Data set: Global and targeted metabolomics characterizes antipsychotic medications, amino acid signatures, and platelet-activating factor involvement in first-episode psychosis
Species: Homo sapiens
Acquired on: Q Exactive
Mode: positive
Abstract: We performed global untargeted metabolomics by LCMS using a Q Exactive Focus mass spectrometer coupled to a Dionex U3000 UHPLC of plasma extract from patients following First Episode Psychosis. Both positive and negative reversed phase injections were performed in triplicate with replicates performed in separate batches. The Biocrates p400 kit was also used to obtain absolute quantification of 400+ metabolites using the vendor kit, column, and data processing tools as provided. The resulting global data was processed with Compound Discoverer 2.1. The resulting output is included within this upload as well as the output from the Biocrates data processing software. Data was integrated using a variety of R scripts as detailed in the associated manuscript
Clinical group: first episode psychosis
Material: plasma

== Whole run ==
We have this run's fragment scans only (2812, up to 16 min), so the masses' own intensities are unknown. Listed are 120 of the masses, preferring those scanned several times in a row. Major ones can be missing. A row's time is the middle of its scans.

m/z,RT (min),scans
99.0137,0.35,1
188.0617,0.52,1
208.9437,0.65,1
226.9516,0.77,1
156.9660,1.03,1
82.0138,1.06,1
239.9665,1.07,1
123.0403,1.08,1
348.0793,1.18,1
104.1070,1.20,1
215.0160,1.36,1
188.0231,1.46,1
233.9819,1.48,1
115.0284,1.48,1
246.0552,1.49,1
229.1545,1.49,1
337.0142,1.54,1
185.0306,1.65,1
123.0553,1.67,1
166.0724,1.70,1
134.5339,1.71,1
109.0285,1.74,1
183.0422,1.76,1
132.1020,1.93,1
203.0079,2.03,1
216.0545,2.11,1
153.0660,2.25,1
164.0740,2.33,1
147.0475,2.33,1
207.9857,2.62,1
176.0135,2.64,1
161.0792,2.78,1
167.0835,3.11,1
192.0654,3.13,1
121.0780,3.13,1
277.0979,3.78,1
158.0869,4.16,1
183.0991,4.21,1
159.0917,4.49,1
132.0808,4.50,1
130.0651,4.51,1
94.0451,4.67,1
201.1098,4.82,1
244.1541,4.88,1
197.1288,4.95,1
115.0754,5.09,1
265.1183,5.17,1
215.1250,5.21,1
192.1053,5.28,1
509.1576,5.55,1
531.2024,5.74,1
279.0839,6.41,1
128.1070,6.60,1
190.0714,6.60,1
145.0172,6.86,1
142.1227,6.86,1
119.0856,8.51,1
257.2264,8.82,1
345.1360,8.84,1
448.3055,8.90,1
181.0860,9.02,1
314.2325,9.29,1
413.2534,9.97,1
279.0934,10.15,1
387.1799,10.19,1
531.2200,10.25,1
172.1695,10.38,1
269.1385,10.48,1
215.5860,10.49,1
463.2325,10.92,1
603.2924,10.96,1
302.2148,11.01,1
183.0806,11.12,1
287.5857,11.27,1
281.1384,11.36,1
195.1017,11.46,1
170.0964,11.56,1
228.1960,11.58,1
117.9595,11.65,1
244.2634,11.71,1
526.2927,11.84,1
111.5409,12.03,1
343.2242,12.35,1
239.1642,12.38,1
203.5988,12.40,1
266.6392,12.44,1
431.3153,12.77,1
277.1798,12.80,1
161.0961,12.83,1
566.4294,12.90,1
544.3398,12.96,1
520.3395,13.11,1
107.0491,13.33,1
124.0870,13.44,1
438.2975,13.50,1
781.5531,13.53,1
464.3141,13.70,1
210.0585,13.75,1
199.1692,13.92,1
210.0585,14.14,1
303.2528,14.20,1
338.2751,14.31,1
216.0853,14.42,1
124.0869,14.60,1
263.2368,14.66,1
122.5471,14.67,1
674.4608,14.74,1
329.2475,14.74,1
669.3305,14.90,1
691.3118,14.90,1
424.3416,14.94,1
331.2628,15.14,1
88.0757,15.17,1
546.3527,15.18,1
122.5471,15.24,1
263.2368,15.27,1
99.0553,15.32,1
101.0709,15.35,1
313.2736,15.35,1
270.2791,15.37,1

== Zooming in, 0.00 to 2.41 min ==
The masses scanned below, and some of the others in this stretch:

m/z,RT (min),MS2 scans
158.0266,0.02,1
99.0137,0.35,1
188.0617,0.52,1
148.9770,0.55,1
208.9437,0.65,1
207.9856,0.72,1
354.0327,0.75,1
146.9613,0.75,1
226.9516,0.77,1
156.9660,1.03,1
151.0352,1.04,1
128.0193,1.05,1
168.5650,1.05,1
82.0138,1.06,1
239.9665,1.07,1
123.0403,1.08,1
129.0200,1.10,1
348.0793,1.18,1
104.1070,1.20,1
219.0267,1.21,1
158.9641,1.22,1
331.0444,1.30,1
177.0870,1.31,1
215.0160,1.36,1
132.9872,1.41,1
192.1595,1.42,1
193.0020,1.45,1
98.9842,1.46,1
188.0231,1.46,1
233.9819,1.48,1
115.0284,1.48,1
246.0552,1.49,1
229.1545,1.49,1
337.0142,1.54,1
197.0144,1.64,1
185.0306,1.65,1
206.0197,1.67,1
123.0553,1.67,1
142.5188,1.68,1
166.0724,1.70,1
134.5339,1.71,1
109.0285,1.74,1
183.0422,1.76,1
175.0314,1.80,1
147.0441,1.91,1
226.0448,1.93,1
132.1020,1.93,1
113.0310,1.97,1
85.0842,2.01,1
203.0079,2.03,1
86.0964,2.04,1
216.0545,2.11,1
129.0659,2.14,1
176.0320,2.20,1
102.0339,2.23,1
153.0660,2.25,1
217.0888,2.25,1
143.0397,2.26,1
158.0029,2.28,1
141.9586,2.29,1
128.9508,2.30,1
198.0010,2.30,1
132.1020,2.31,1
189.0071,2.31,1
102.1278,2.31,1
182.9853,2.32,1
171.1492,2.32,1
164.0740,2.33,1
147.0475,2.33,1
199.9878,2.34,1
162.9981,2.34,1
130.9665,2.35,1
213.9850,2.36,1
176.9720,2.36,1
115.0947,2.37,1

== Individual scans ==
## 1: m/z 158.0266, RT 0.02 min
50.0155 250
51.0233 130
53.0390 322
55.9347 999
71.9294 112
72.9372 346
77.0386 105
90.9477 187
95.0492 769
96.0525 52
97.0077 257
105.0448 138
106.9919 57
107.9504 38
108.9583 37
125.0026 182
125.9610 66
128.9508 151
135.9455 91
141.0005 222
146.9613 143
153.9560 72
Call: Ion formula probably C6H8NO2S+. This ion alone may not settle the call. Some main peaks are unassigned, so the spectrum may be mixed.

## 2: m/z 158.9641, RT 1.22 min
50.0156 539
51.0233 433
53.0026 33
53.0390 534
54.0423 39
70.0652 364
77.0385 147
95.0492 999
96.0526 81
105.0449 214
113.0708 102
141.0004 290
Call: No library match. Formula: undetermined.

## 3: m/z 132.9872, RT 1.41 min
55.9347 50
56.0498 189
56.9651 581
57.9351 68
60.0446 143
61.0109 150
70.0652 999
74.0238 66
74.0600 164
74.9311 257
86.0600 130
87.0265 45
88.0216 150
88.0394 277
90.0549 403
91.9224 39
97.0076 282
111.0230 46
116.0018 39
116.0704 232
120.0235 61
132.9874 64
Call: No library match. Formula: undetermined.

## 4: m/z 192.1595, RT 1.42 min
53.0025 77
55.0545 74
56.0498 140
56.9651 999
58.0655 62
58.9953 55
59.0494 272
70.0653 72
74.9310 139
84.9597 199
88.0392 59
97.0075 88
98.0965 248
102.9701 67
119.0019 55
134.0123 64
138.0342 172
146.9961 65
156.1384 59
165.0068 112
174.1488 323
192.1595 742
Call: Ion formula C9H22NO3+; adduct and structure open.

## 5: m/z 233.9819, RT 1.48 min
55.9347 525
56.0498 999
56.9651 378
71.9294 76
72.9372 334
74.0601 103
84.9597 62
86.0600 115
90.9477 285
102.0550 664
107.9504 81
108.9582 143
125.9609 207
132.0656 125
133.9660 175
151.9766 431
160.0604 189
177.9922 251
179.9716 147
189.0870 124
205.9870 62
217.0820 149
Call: Reads as iron adduct ion (FeC6H10O6+).

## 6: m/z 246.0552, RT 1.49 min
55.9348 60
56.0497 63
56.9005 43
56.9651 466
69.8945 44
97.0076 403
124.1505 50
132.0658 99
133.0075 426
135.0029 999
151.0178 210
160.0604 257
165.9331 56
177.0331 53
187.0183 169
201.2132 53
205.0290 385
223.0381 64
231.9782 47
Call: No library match. Formula: undetermined. Fragments with one fitting formula: 132.0658 C5H10NO3+, 56.0497 C3H6N+.

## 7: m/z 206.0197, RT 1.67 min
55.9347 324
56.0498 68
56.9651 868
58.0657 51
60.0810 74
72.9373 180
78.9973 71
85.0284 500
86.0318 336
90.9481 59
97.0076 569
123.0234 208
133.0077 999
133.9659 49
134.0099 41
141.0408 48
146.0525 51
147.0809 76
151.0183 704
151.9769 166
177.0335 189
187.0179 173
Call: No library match. Formula: undetermined. Fragments with one fitting formula: 85.0284 C4H5O2+, 56.0498 C3H6N+. Commonly read as 85.0284 (the acylcarnitine marker), though other structures fit.

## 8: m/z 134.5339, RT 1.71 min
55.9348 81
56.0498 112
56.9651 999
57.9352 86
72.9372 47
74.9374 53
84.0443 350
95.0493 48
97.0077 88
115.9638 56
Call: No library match. Formula: undetermined.

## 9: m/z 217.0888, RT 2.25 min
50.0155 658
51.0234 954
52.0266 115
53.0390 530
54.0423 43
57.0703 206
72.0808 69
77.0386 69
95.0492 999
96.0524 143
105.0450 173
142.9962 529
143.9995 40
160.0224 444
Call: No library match. Formula candidates: C10H17O3S+ 0.22. Fragments with one fitting formula: 95.0492 C6H7O+, 57.0703 C4H9+, 53.0390 C4H5+, 51.0234 C4H3+.

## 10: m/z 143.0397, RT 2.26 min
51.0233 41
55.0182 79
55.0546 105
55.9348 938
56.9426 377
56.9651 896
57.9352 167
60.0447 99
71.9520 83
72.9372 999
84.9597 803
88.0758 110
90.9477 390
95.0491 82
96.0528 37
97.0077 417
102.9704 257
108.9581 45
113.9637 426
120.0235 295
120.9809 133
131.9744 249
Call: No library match. Formula: undetermined. Fragments with one fitting formula: 95.0491 C6H7O+.

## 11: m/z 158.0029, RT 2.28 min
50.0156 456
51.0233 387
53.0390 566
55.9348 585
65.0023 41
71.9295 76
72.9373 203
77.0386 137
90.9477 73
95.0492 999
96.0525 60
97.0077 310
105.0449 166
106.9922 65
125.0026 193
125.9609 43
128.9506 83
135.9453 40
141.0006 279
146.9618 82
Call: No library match. Formula: undetermined.

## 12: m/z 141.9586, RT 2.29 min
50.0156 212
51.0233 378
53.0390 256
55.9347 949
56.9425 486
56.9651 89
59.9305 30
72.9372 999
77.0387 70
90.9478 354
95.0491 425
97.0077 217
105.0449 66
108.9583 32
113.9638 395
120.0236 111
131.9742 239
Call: Reads as iron adduct ion (FeC3H4NO2+).

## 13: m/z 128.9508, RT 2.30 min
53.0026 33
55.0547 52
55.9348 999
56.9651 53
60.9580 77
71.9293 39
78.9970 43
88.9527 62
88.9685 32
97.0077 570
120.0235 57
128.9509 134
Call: Reads as iron adduct ion (FeC2H3NO2+).

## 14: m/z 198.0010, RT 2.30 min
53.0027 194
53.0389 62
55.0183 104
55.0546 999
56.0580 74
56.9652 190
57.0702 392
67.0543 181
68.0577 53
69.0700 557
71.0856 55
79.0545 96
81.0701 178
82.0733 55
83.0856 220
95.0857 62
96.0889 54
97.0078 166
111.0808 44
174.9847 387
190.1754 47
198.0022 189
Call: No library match. Formula: undetermined.

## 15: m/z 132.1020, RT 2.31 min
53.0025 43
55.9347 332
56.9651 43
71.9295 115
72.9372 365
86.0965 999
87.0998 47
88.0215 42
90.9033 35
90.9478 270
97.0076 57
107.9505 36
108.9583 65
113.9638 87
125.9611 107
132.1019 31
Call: [M+H]+ of C6H13NO2; a weak lead is Isoleucine, CCC(C)C(N)C(=O)O or something close to it. Some main peaks are unassigned, so the spectrum may be mixed.

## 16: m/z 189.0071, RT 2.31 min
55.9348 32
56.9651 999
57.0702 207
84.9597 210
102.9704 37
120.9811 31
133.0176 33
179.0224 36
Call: Reads as calcium adduct ion (CaC5H9O5+).

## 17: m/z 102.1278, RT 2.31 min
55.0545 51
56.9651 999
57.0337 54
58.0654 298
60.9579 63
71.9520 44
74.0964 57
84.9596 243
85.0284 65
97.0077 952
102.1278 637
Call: Ion C6H16N+, likely [M+H]+ of C6H15N; structure open. Some main peaks are unassigned, so the spectrum may be mixed.

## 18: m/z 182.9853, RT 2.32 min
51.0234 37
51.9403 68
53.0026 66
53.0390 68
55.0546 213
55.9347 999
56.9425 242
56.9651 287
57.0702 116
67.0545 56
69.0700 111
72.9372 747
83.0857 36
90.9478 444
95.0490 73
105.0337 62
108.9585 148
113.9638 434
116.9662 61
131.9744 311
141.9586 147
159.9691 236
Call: Reads as inorganic or metal-containing ion.

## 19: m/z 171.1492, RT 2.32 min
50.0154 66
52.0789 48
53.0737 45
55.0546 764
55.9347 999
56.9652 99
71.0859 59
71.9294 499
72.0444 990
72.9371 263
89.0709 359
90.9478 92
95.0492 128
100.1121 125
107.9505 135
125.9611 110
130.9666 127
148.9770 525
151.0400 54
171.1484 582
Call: Ion C9H19N2O+, likely [M+H]+ of C9H18N2O; structure open.

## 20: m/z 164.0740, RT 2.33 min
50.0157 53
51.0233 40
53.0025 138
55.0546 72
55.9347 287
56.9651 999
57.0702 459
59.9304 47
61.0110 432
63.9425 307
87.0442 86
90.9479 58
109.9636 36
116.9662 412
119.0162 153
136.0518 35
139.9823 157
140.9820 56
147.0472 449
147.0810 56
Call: Ion formula probably C6H14NO2S+. The call may need more than this one scan. Some main peaks are unassigned, so the spectrum may be mixed.

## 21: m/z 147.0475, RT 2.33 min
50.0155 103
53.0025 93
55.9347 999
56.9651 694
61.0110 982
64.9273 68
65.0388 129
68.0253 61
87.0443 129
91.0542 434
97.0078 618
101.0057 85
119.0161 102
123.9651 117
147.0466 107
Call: Ion formula probably C6H11O2S+. The call may need more than this one scan. Some main peaks are unassigned, so the spectrum may be mixed.

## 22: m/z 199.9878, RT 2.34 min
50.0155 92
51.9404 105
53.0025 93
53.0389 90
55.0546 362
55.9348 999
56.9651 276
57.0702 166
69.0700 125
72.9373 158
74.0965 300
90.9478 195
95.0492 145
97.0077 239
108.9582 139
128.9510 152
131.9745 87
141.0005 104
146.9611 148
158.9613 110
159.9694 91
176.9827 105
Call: Reads as iron adduct ion (FeC5H8N2O3+).

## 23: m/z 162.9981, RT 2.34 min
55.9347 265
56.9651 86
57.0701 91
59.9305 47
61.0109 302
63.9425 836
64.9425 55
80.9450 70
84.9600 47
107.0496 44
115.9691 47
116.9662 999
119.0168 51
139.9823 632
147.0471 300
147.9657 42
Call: Reads as inorganic or metal-containing ion.

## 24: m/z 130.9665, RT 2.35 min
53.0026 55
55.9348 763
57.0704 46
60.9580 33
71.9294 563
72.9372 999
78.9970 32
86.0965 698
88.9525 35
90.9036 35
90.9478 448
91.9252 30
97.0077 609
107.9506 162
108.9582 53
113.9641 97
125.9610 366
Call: Reads as inorganic or metal-containing ion.

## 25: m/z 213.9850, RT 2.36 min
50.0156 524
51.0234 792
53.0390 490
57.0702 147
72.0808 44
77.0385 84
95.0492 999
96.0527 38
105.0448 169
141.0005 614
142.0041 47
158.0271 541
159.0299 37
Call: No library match. Formula: undetermined.

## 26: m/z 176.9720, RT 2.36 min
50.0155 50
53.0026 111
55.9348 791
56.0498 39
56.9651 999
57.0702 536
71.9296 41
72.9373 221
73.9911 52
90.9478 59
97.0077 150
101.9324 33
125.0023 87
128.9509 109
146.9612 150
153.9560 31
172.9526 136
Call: Reads as inorganic or metal-containing ion.

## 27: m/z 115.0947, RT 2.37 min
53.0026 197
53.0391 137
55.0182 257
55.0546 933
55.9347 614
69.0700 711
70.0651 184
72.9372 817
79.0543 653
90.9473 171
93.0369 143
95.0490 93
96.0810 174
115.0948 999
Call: Tentatively Caprolactam, OC1=NCCCCC1 (C6H11NO, [M+H]+). The selected precursor is its M+1 isotope peak.

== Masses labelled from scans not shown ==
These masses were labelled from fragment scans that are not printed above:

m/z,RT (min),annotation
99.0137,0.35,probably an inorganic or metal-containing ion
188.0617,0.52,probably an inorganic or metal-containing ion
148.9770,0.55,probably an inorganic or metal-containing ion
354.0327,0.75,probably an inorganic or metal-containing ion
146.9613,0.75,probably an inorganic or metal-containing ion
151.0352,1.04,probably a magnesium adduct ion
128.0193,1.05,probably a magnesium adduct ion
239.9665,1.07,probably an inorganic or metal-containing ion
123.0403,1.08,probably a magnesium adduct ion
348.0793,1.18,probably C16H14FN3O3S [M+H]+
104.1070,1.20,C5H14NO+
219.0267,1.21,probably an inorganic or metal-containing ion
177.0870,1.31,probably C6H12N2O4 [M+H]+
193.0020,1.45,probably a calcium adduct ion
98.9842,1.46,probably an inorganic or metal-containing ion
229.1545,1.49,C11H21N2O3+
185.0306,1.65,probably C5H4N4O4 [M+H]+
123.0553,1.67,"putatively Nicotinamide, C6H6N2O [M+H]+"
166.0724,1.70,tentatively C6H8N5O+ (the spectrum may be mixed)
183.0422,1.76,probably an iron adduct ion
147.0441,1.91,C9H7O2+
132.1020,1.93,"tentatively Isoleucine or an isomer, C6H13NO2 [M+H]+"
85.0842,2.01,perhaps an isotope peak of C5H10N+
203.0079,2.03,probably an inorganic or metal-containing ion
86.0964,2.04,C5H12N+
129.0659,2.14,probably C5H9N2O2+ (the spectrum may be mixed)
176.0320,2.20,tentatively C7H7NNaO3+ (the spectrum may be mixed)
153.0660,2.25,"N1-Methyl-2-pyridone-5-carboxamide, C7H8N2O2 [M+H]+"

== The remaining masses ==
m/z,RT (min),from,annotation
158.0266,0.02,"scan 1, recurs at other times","tentatively C6H8NO2S+ (the spectrum may be mixed) (perhaps background, or a peak's tail)"
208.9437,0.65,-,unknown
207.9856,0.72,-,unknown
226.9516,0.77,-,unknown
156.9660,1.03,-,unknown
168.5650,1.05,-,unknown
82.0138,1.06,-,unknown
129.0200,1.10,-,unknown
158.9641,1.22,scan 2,unknown
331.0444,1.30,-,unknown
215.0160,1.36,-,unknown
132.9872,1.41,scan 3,unknown
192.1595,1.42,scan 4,probably C9H22NO3+
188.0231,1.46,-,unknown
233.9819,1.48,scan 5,probably an iron adduct ion
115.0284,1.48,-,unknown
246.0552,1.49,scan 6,unknown
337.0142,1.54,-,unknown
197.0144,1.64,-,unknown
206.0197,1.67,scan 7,unknown
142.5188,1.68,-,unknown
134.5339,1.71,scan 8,unknown
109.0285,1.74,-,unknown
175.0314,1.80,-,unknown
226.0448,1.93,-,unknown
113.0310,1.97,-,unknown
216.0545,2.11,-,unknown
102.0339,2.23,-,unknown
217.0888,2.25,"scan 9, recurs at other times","unknown (perhaps background, or a peak's tail)"
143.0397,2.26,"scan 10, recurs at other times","unknown (perhaps background, or a peak's tail)"
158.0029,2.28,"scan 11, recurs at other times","unknown (perhaps background, or a peak's tail)"
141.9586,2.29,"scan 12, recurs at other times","probably an iron adduct ion (perhaps background, or a peak's tail)"
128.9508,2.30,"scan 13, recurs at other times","probably an iron adduct ion (perhaps background, or a peak's tail)"
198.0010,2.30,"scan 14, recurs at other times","unknown (perhaps background, or a peak's tail)"
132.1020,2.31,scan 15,"tentatively Isoleucine or an isomer, C6H13NO2 [M+H]+ (the spectrum may be mixed)"
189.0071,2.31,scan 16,probably a calcium adduct ion
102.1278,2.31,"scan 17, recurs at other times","probably C6H15N [M+H]+ (the spectrum may be mixed) (perhaps background, or a peak's tail)"
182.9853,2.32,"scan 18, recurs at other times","probably an inorganic or metal-containing ion (perhaps background, or a peak's tail)"
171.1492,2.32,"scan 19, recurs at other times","probably C9H18N2O [M+H]+ (perhaps background, or a peak's tail)"
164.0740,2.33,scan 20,tentatively C6H14NO2S+ (the spectrum may be mixed)
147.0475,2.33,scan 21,tentatively C6H11O2S+ (the spectrum may be mixed)
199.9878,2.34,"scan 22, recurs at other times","probably an iron adduct ion (perhaps background, or a peak's tail)"
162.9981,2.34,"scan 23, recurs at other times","probably an inorganic or metal-containing ion (perhaps background, or a peak's tail)"
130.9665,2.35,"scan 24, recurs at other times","probably an inorganic or metal-containing ion (perhaps background, or a peak's tail)"
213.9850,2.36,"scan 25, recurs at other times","unknown (perhaps background, or a peak's tail)"
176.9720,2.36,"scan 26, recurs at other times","probably an inorganic or metal-containing ion (perhaps background, or a peak's tail)"
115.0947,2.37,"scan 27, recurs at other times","perhaps an isotope peak of C6H12NO+ (perhaps background, or a peak's tail)"